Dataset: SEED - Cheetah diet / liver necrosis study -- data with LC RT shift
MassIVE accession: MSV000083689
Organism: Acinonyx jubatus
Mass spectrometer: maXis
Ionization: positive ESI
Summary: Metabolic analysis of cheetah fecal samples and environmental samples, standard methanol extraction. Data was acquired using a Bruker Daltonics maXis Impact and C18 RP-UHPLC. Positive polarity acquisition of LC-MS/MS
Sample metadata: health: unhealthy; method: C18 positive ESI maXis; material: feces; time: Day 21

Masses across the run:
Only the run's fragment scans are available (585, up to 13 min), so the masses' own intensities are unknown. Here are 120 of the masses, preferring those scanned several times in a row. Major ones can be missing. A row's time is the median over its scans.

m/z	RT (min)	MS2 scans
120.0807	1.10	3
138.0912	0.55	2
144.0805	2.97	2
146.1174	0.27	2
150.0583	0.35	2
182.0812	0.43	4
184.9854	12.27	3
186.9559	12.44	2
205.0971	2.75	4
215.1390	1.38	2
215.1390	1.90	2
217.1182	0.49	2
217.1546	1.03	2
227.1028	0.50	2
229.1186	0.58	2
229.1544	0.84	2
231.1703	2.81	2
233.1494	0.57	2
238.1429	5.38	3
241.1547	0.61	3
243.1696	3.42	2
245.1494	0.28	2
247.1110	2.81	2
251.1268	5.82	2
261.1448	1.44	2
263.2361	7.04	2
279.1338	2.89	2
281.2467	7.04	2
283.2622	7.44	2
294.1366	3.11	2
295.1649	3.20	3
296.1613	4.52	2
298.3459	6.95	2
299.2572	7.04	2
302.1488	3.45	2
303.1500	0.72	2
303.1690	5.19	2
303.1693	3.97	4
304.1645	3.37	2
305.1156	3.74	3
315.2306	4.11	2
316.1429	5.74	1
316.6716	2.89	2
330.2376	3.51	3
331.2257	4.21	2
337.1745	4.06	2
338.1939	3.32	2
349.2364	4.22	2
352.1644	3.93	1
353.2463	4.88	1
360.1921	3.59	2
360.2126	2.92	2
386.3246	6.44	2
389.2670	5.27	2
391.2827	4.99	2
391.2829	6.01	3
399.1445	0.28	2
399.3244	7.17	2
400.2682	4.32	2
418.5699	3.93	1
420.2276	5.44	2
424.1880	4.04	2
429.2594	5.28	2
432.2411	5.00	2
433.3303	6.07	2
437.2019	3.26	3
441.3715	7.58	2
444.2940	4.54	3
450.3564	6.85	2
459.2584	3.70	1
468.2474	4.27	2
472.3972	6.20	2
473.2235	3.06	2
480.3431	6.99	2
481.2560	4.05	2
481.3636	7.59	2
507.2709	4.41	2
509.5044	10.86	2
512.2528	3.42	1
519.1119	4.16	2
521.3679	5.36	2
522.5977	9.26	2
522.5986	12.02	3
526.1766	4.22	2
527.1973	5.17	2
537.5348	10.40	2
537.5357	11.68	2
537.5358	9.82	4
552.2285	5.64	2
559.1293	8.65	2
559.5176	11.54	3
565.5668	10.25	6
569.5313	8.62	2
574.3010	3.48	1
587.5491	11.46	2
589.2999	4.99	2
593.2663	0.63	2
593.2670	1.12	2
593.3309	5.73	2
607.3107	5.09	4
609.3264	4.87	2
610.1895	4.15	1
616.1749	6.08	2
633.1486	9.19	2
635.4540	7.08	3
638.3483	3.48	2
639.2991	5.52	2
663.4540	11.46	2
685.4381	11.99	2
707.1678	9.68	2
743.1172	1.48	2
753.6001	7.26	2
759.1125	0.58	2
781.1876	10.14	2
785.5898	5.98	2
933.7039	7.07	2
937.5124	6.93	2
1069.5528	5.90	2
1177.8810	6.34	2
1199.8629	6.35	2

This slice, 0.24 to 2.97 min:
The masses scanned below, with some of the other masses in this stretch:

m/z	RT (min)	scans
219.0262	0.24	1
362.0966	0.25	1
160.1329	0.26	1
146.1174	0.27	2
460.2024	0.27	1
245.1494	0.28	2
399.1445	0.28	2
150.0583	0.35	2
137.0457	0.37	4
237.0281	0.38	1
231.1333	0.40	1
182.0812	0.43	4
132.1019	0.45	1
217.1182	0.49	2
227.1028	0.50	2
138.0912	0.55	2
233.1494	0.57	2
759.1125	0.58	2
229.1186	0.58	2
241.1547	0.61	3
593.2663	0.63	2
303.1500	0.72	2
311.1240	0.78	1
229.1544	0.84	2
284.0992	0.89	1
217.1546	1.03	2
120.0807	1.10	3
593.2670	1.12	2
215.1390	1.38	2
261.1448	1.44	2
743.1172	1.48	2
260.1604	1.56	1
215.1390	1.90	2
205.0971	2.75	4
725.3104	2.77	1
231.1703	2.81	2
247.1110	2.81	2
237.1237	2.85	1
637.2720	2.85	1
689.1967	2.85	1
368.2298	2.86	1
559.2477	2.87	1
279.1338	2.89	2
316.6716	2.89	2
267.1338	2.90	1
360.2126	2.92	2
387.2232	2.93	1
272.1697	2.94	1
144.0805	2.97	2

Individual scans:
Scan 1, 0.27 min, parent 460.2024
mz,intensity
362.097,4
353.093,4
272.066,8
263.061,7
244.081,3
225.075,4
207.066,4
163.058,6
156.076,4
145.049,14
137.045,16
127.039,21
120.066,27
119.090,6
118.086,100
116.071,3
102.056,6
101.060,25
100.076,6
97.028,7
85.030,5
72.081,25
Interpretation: Fragments with one fitting formula: 137.045 C5H5N4O+, 127.039 C6H7O3+, 120.066 C4H10NO3+, 118.086 C5H12NO2+, 101.060 C5H9O2+, 100.076 C5H10NO+, 97.028 C5H5O2+, 72.081 C4H10N+. Formula candidates: C18H30N5O9+ 0.09. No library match.

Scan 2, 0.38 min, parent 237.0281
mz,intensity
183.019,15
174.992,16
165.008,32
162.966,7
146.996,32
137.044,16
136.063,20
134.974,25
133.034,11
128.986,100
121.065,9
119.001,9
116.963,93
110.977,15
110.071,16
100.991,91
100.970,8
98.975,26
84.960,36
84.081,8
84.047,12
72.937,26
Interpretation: Fragments with one fitting formula: 84.081 C5H10N+. Formula candidates: C5H9N4O5S+ 0.48. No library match.

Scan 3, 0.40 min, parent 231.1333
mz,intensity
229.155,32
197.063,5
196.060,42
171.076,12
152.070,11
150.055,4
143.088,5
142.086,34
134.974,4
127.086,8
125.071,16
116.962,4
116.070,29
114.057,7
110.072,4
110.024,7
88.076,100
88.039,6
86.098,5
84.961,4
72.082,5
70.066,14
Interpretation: Ion C10H19N2O4+, likely [M+H]+ of C10H18N2O4; structure open. Confidence 0.89. Class: Carboxylic acids and derivatives.
Peak assignments:
m/z 171.076 C7H11N2O3+ loss of C3H8O
m/z 152.070 C8H10NO2+
m/z 150.055 C8H8NO2+
m/z 142.086 C7H12NO2+ loss of C3H7NO2
m/z 127.086 C6H11N2O+
m/z 125.071 C6H9N2O+
m/z 116.070 C5H10NO2+
m/z 110.024 C5H4NO2+
m/z 88.076 C4H10NO+
m/z 88.039 C3H6NO2+
m/z 70.066 C4H8N+

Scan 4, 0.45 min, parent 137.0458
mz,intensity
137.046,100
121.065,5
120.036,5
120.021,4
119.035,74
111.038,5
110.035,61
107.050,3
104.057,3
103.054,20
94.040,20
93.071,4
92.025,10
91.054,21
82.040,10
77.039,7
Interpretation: [M+H]+ of C5H4N4O, probably Hypoxanthine, Oc1ncnc2nc[nH]c12. Confidence 0.82.
Structure candidates for C5H4N4O [M+H]+, most likely first:
0.82 Hypoxanthine, Oc1ncnc2nc[nH]c12
0.05 Allopurinol, Oc1ncnc2n[nH]cc12
0.13 something else
Peak assignments:
m/z 137.046 precursor
m/z 119.035 C5H3N4+ loss of H2O
m/z 110.035 C4H4N3O+ loss of HCN
m/z 94.040 C4H4N3+ loss of HNCO
m/z 92.025 C4H2N3+ loss of CH3NO
m/z 82.040 C3H4N3+ loss of C2HNO

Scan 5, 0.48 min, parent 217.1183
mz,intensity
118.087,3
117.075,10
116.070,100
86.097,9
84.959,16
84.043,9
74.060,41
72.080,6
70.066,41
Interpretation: [M+H]+ of C9H16N2O4; probably H-thr-pro-oh, CC(O)C(N)C(=O)N1CCCC1C(=O)O or a near isomer. Confidence 0.84. Class: Carboxylic acids and derivatives.
Peak assignments:
m/z 116.070 C5H10NO2+
m/z 86.097 C5H12N+
m/z 84.043 C4H6NO+
m/z 74.060 C3H8NO+
m/z 72.080 C4H10N+

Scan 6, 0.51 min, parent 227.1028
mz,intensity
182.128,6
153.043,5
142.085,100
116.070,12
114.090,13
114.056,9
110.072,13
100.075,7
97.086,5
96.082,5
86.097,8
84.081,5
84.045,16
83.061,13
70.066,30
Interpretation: Fragments with one fitting formula: 116.070 C5H10NO2+, 86.097 C5H12N+, 84.045 C4H6NO+, 83.061 C4H7N2+. Commonly read as 84.045 (glutamate or glutamine fragment), though other structures fit. Formula: undetermined. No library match.

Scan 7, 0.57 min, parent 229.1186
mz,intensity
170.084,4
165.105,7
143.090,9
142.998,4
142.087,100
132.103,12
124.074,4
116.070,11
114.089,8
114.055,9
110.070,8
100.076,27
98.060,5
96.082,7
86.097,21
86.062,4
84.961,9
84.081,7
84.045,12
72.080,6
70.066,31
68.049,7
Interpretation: Tentative composition C10H17N2O4+. The call may need more than this one scan.

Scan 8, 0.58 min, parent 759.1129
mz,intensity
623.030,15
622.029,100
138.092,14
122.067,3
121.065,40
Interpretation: Fragments with one fitting formula: 138.092 C8H12NO+, 121.065 C8H9O+. Formula: undetermined. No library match.

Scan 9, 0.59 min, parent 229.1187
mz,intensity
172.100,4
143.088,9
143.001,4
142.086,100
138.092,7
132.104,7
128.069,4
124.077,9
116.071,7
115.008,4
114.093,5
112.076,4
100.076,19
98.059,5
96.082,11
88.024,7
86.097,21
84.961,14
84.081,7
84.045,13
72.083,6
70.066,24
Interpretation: Tentative composition C10H17N2O4+. The call may need more than this one scan. Confidence 0.76.
Peak assignments:
m/z 142.086 C7H12NO2+ loss of C3H5NO2
m/z 116.071 C5H10NO2+
m/z 100.076 C5H10NO+
m/z 98.059 C5H8NO+
m/z 86.097 C5H12N+
m/z 84.081 C5H10N+
m/z 84.045 C4H6NO+

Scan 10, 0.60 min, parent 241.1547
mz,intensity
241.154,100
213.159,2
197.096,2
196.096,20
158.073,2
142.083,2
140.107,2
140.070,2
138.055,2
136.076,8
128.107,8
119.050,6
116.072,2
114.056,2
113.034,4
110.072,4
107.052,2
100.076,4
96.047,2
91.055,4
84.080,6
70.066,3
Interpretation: Ion formula C12H21N2O3+; adduct and structure open. This scan alone may not settle the call. Confidence 0.93.
Peak assignments:
m/z 241.154 precursor
m/z 213.159 C11H21N2O2+ loss of CO
m/z 196.096 C10H14NO3+ loss of C2H7N
m/z 158.073 C11H10O+•
m/z 140.107 C8H14NO+
m/z 140.070 C7H10NO2+
m/z 138.055 C7H8NO2+
m/z 128.107 C7H14NO+
m/z 113.034 C4H5N2O2+
m/z 100.076 C5H10NO+
m/z 91.055 C7H7+
m/z 84.080 C5H10N+
m/z 70.066 C4H8N+

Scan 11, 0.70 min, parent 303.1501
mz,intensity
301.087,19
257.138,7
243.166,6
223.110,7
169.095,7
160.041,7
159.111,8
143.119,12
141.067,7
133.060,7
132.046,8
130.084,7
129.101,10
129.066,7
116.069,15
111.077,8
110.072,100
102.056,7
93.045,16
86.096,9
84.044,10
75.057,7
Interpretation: Fragments with one fitting formula: 129.066 C5H9N2O2+, 93.045 C5H5N2+, 86.096 C5H12N+, 84.044 C4H6NO+. Formula: undetermined. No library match.

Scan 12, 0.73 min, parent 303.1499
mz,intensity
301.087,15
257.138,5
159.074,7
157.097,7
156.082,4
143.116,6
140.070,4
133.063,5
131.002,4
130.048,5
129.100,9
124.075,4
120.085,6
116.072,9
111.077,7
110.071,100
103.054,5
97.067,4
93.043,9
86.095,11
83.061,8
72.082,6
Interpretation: Fragments with one fitting formula: 157.097 C7H13N2O2+, 110.071 C5H8N3+, 86.095 C5H12N+. Commonly read as 110.071 (histidine immonium), though other structures fit. Formula: undetermined. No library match.

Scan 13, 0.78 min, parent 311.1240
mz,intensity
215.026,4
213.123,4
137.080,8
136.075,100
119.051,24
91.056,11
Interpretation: [M+H]+ of C14H18N2O6; a weak lead is tyrosylglutamic acid, NC(Cc1ccc(O)cc1)C(=O)NC(CCC(=O)O)C(=O)O or something close to it. Confidence 0.67. Class: Carboxylic acids and derivatives.
Peak assignments:
m/z 213.123 C10H17N2O3+ loss of C4H2O3
m/z 136.075 C8H10NO+

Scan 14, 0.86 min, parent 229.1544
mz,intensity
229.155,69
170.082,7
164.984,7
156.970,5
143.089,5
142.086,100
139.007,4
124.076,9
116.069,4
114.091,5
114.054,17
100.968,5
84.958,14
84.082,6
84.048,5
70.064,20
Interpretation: Tentatively Tmap, CC(C(=O)N1CCCC1C(=O)[O-])[N+](C)(C)C (C11H21N2O3, [M]+). Confidence 0.65. Class: Carboxylic acids and derivatives. This scan alone may not settle the call.
Structure candidates for C11H20N2O3 [M]+, most likely first:
0.65 Tmap, CC(C(=O)N1CCCC1C(=O)[O-])[N+](C)(C)C
0.35 something else
Peak assignments:
m/z 229.155 precursor
m/z 142.086 C7H12NO2+ loss of C4H9NO
m/z 124.076 C7H10NO+
m/z 114.091 C6H12NO+
m/z 114.054 C5H8NO2+
m/z 70.064 C4H8N+

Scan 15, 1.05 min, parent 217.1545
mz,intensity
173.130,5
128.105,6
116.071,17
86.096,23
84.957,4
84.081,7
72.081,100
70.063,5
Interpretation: Ion C10H21N2O3+, likely [M+H]+ of C10H20N2O3; structure open. This scan alone may not settle the call. Confidence 0.89.
Peak assignments:
m/z 116.071 C5H10NO2+
m/z 86.096 C5H12N+
m/z 84.081 C5H10N+
m/z 72.081 C4H10N+

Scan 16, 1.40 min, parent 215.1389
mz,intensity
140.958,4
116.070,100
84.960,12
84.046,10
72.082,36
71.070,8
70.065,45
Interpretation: Fragments with one fitting formula: 116.070 C5H10NO2+, 70.065 C4H8N+. Commonly read as 70.065 (proline immonium), though other structures fit. Formula: undetermined. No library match.

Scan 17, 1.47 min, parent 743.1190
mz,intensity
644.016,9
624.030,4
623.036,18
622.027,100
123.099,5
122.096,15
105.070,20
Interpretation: Fragments with one fitting formula: 122.096 C8H12N+, 105.070 C8H9+. Formula: undetermined. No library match.

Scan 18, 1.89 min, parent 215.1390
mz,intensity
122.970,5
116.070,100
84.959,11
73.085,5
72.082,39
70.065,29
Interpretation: [M+H]+ of C10H18N2O3; probably Valylproline, CC(C)C(N)C(=O)N1CCCC1C(=O)O or a near isomer. Confidence 0.76. Class: Carboxylic acids and derivatives.
Peak assignments:
m/z 116.070 C5H10NO2+ loss of C5H9NO
m/z 70.065 C4H8N+

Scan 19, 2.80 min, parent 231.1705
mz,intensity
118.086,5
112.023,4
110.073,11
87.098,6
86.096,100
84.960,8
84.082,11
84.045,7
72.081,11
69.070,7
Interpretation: [M+H]+ of C11H22N2O3; a weak lead is H-Ile-Val-OH, CCC(C)C(N)C(=O)NC(C(=O)O)C(C)C or something close to it. Confidence 0.56. Class: Carboxylic acids and derivatives.
Structure candidates for C11H22N2O3 [M+H]+, most likely first:
0.40 H-Ile-Val-OH, CCC(C)C(N)C(=O)NC(C(=O)O)C(C)C
0.06 Leucylvaline, CC(C)CC(N)C(=O)NC(C(=O)O)C(C)C
0.54 something else
Peak assignments:
m/z 118.086 C5H12NO2+
m/z 86.096 C5H12N+
m/z 72.081 C4H10N+
m/z 69.070 C5H9+

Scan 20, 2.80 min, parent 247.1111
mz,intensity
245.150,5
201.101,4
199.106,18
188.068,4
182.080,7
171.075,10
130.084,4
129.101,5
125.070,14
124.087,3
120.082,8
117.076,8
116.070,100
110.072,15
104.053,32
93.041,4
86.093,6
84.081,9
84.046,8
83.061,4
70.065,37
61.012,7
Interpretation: [M+H]+ of C10H18N2O3S; probably Methionylproline, CSCCC(N)C(=O)N1CCCC1C(=O)O or a near isomer. Confidence 0.71. Class: Carboxylic acids and derivatives.
Peak assignments:
m/z 199.106 C9H15N2O3+ loss of CH4S
m/z 182.080 C9H12NO3+
m/z 171.075 C7H11N2O3+ loss of C3H8S
m/z 129.101 C6H13N2O+
m/z 125.070 C6H9N2O+
m/z 116.070 C5H10NO2+
m/z 104.053 C4H10NS+
m/z 84.081 C5H10N+
m/z 70.065 C4H8N+

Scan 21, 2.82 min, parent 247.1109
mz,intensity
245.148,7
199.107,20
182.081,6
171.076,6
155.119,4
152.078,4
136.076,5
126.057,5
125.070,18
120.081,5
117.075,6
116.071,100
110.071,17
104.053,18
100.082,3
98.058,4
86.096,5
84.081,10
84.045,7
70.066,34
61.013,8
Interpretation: [M+H]+ of C10H18N2O3S; probably Methionylproline, CSCCC(N)C(=O)N1CCCC1C(=O)O or a near isomer. Confidence 0.70. Class: Carboxylic acids and derivatives.
Peak assignments:
m/z 199.107 C9H15N2O3+ loss of CH4S
m/z 182.081 C9H12NO3+
m/z 171.076 C7H11N2O3+ loss of C3H8S
m/z 125.070 C6H9N2O+
m/z 120.081 C8H10N+
m/z 116.071 C5H10NO2+
m/z 104.053 C4H10NS+
m/z 86.096 C5H12N+
m/z 84.081 C5H10N+
m/z 84.045 C4H6NO+
m/z 70.066 C4H8N+

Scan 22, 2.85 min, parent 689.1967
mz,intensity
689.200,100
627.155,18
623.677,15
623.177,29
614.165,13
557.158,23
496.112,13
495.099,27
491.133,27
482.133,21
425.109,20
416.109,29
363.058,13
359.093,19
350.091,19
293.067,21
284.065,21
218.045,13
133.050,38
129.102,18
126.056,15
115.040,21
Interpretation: Mass differences fit C2H5NO2 to 614.165. Fragments with one fitting formula: 129.102 C6H13N2O+. Formula: undetermined. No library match.

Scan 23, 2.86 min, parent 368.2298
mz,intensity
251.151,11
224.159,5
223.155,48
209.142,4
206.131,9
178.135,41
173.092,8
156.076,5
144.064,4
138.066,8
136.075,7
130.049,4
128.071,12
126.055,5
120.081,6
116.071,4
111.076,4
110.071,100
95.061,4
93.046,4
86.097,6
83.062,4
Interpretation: [M+H]+ of C17H29N5O4; a weak lead is CC(C)CC(NC(=O)C(N)Cc1cnc[nH]1)C(=O)NC(C(=O)O)C(C)C or something close to it. Confidence 0.51.
Peak assignments:
m/z 251.151 C14H21NO3+•
m/z 223.155 C11H19N4O+
m/z 178.135 C12H18O+•
m/z 173.092 C7H13N2O3+
m/z 156.076 C6H10N3O2+
m/z 138.066 C6H8N3O+
m/z 136.075 C8H10NO+
m/z 130.049 C5H8NO3+
m/z 128.071 C6H10NO2+
m/z 126.055 C6H8NO2+
m/z 120.081 C8H10N+
m/z 116.071 C5H10NO2+
m/z 110.071 C5H8N3+
m/z 86.097 C5H12N+

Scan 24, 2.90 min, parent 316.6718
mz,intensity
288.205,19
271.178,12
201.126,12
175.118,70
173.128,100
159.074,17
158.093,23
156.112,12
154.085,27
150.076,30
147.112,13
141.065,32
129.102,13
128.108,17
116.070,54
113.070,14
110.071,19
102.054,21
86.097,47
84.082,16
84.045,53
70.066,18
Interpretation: Fragments with one fitting formula: 116.070 C5H10NO2+, 113.070 C5H9N2O+, 110.071 C5H8N3+, 102.054 C4H8NO2+, 86.097 C5H12N+, 84.045 C4H6NO+. Commonly read as 110.071 (histidine immonium), 86.097 (leucine or isoleucine immonium), 84.045 (glutamate or glutamine fragment), though other structures fit. Formula: undetermined. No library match.

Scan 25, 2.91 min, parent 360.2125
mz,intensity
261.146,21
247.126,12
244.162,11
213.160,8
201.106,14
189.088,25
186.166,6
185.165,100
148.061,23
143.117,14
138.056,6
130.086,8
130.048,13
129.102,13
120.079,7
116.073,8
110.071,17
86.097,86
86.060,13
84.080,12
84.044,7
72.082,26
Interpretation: [M+H]+ of C16H29N3O6; a weak lead is Leu-Val-Glu, CC(C)CC(N)C(=O)NC(C(=O)NC(CCC(=O)O)C(=O)O)C(C)C or something close to it. Confidence 0.51.
Structure candidates for C16H29N3O6 [M+H]+, most likely first:
0.08 Leu-Val-Glu, CC(C)CC(N)C(=O)NC(C(=O)NC(CCC(=O)O)C(=O)O)C(C)C
0.06 Ile-Val-Glu, CCC(C)C(N)C(=O)NC(C(=O)NC(CCC(=O)O)C(=O)O)C(C)C
0.86 something else
Peak assignments:
m/z 261.146 C14H19N3O2+•
m/z 213.160 C11H21N2O2+
m/z 185.165 C10H21N2O+
m/z 148.061 C5H10NO4+
m/z 143.117 C7H15N2O+
m/z 130.086 C6H12NO2+
m/z 129.102 C6H13N2O+
m/z 110.071 C5H8N3+
m/z 86.097 C5H12N+
m/z 86.060 C4H8NO+
m/z 84.080 C5H10N+
m/z 84.044 C4H6NO+

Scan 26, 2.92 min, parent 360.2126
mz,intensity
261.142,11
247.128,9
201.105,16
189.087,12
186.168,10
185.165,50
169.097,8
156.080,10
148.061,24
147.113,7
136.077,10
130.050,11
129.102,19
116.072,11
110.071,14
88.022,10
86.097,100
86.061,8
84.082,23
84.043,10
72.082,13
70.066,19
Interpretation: [M+H]+ of C16H29N3O6; a weak lead is Leu-Val-Glu, CC(C)CC(N)C(=O)NC(C(=O)NC(CCC(=O)O)C(=O)O)C(C)C or something close to it. Confidence 0.51.
Structure candidates for C16H29N3O6 [M+H]+, most likely first:
0.08 Leu-Val-Glu, CC(C)CC(N)C(=O)NC(C(=O)NC(CCC(=O)O)C(=O)O)C(C)C
0.06 Ile-Val-Glu, CCC(C)C(N)C(=O)NC(C(=O)NC(CCC(=O)O)C(=O)O)C(C)C
0.86 something else
Peak assignments:
m/z 247.128 C10H19N2O5+
m/z 189.087 C7H13N2O4+
m/z 185.165 C10H21N2O+
m/z 169.097 C8H13N2O2+
m/z 156.080 C11H10N+
m/z 148.061 C5H10NO4+
m/z 130.050 C5H8NO3+
m/z 129.102 C6H13N2O+
m/z 110.071 C5H8N3+
m/z 86.097 C5H12N+
m/z 84.043 C4H6NO+
m/z 70.066 C4H8N+

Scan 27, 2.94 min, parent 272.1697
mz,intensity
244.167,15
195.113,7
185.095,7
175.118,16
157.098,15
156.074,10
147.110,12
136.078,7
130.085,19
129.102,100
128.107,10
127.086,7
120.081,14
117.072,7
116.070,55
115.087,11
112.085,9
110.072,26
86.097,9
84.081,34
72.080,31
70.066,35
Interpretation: Fragments with one fitting formula: 129.102 C6H13N2O+, 128.107 C7H14NO+, 127.086 C6H11N2O+, 115.087 C5H11N2O+, 84.081 C5H10N+, 72.080 C4H10N+, 70.066 C4H8N+. Commonly read as 84.081 (lysine or pipecolate immonium), 70.066 (proline immonium), though other structures fit. Formula: undetermined. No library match.

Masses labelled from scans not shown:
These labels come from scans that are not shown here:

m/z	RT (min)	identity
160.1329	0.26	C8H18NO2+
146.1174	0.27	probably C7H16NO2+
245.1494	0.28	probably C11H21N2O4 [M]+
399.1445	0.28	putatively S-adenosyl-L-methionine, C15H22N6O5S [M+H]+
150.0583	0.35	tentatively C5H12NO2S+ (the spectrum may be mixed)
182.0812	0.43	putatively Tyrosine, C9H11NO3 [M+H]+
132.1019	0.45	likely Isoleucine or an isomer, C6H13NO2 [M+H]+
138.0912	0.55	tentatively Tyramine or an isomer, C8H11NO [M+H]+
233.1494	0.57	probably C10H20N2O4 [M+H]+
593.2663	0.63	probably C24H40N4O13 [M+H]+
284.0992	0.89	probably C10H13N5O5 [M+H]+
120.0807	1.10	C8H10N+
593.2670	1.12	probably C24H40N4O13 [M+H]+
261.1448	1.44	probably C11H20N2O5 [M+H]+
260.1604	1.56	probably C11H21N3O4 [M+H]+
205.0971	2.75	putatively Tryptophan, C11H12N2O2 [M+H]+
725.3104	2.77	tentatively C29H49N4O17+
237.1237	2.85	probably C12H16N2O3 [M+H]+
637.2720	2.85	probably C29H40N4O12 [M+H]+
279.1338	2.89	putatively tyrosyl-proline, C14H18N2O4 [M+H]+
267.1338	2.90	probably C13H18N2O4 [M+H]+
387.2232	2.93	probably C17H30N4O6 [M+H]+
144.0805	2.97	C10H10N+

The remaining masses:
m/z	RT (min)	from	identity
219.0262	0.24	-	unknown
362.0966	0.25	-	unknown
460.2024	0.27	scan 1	unknown
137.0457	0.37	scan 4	likely Hypoxanthine, C5H4N4O [M+H]+
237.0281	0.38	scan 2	unknown
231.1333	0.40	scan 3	probably C10H18N2O4 [M+H]+
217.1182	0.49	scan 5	likely H-thr-pro-oh or an isomer, C9H16N2O4 [M+H]+
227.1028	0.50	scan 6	unknown
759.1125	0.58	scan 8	unknown
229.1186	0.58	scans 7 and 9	tentatively C10H17N2O4+
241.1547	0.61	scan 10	probably C12H21N2O3+
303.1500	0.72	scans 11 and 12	unknown
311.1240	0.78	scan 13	tentatively tyrosylglutamic acid or an isomer, C14H18N2O6 [M+H]+
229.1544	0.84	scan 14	tentatively Tmap, C11H21N2O3 [M]+
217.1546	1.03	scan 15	probably C10H20N2O3 [M+H]+
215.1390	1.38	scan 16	unknown
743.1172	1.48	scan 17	unknown
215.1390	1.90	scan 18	likely Valylproline or an isomer, C10H18N2O3 [M+H]+
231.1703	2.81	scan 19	tentatively H-Ile-Val-OH or an isomer, C11H22N2O3 [M+H]+
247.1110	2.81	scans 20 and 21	likely Methionylproline or an isomer, C10H18N2O3S [M+H]+
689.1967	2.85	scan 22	unknown
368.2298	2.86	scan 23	tentatively CC(C)CC(NC(=O)C(N)Cc1cnc[nH]1)C(=O)NC(C(=O)O)C(C)C or an isomer, C17H29N5O4 [M+H]+
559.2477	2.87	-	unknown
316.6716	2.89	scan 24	unknown
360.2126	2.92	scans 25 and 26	tentatively Leu-Val-Glu or an isomer, C16H29N3O6 [M+H]+
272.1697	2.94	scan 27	unknown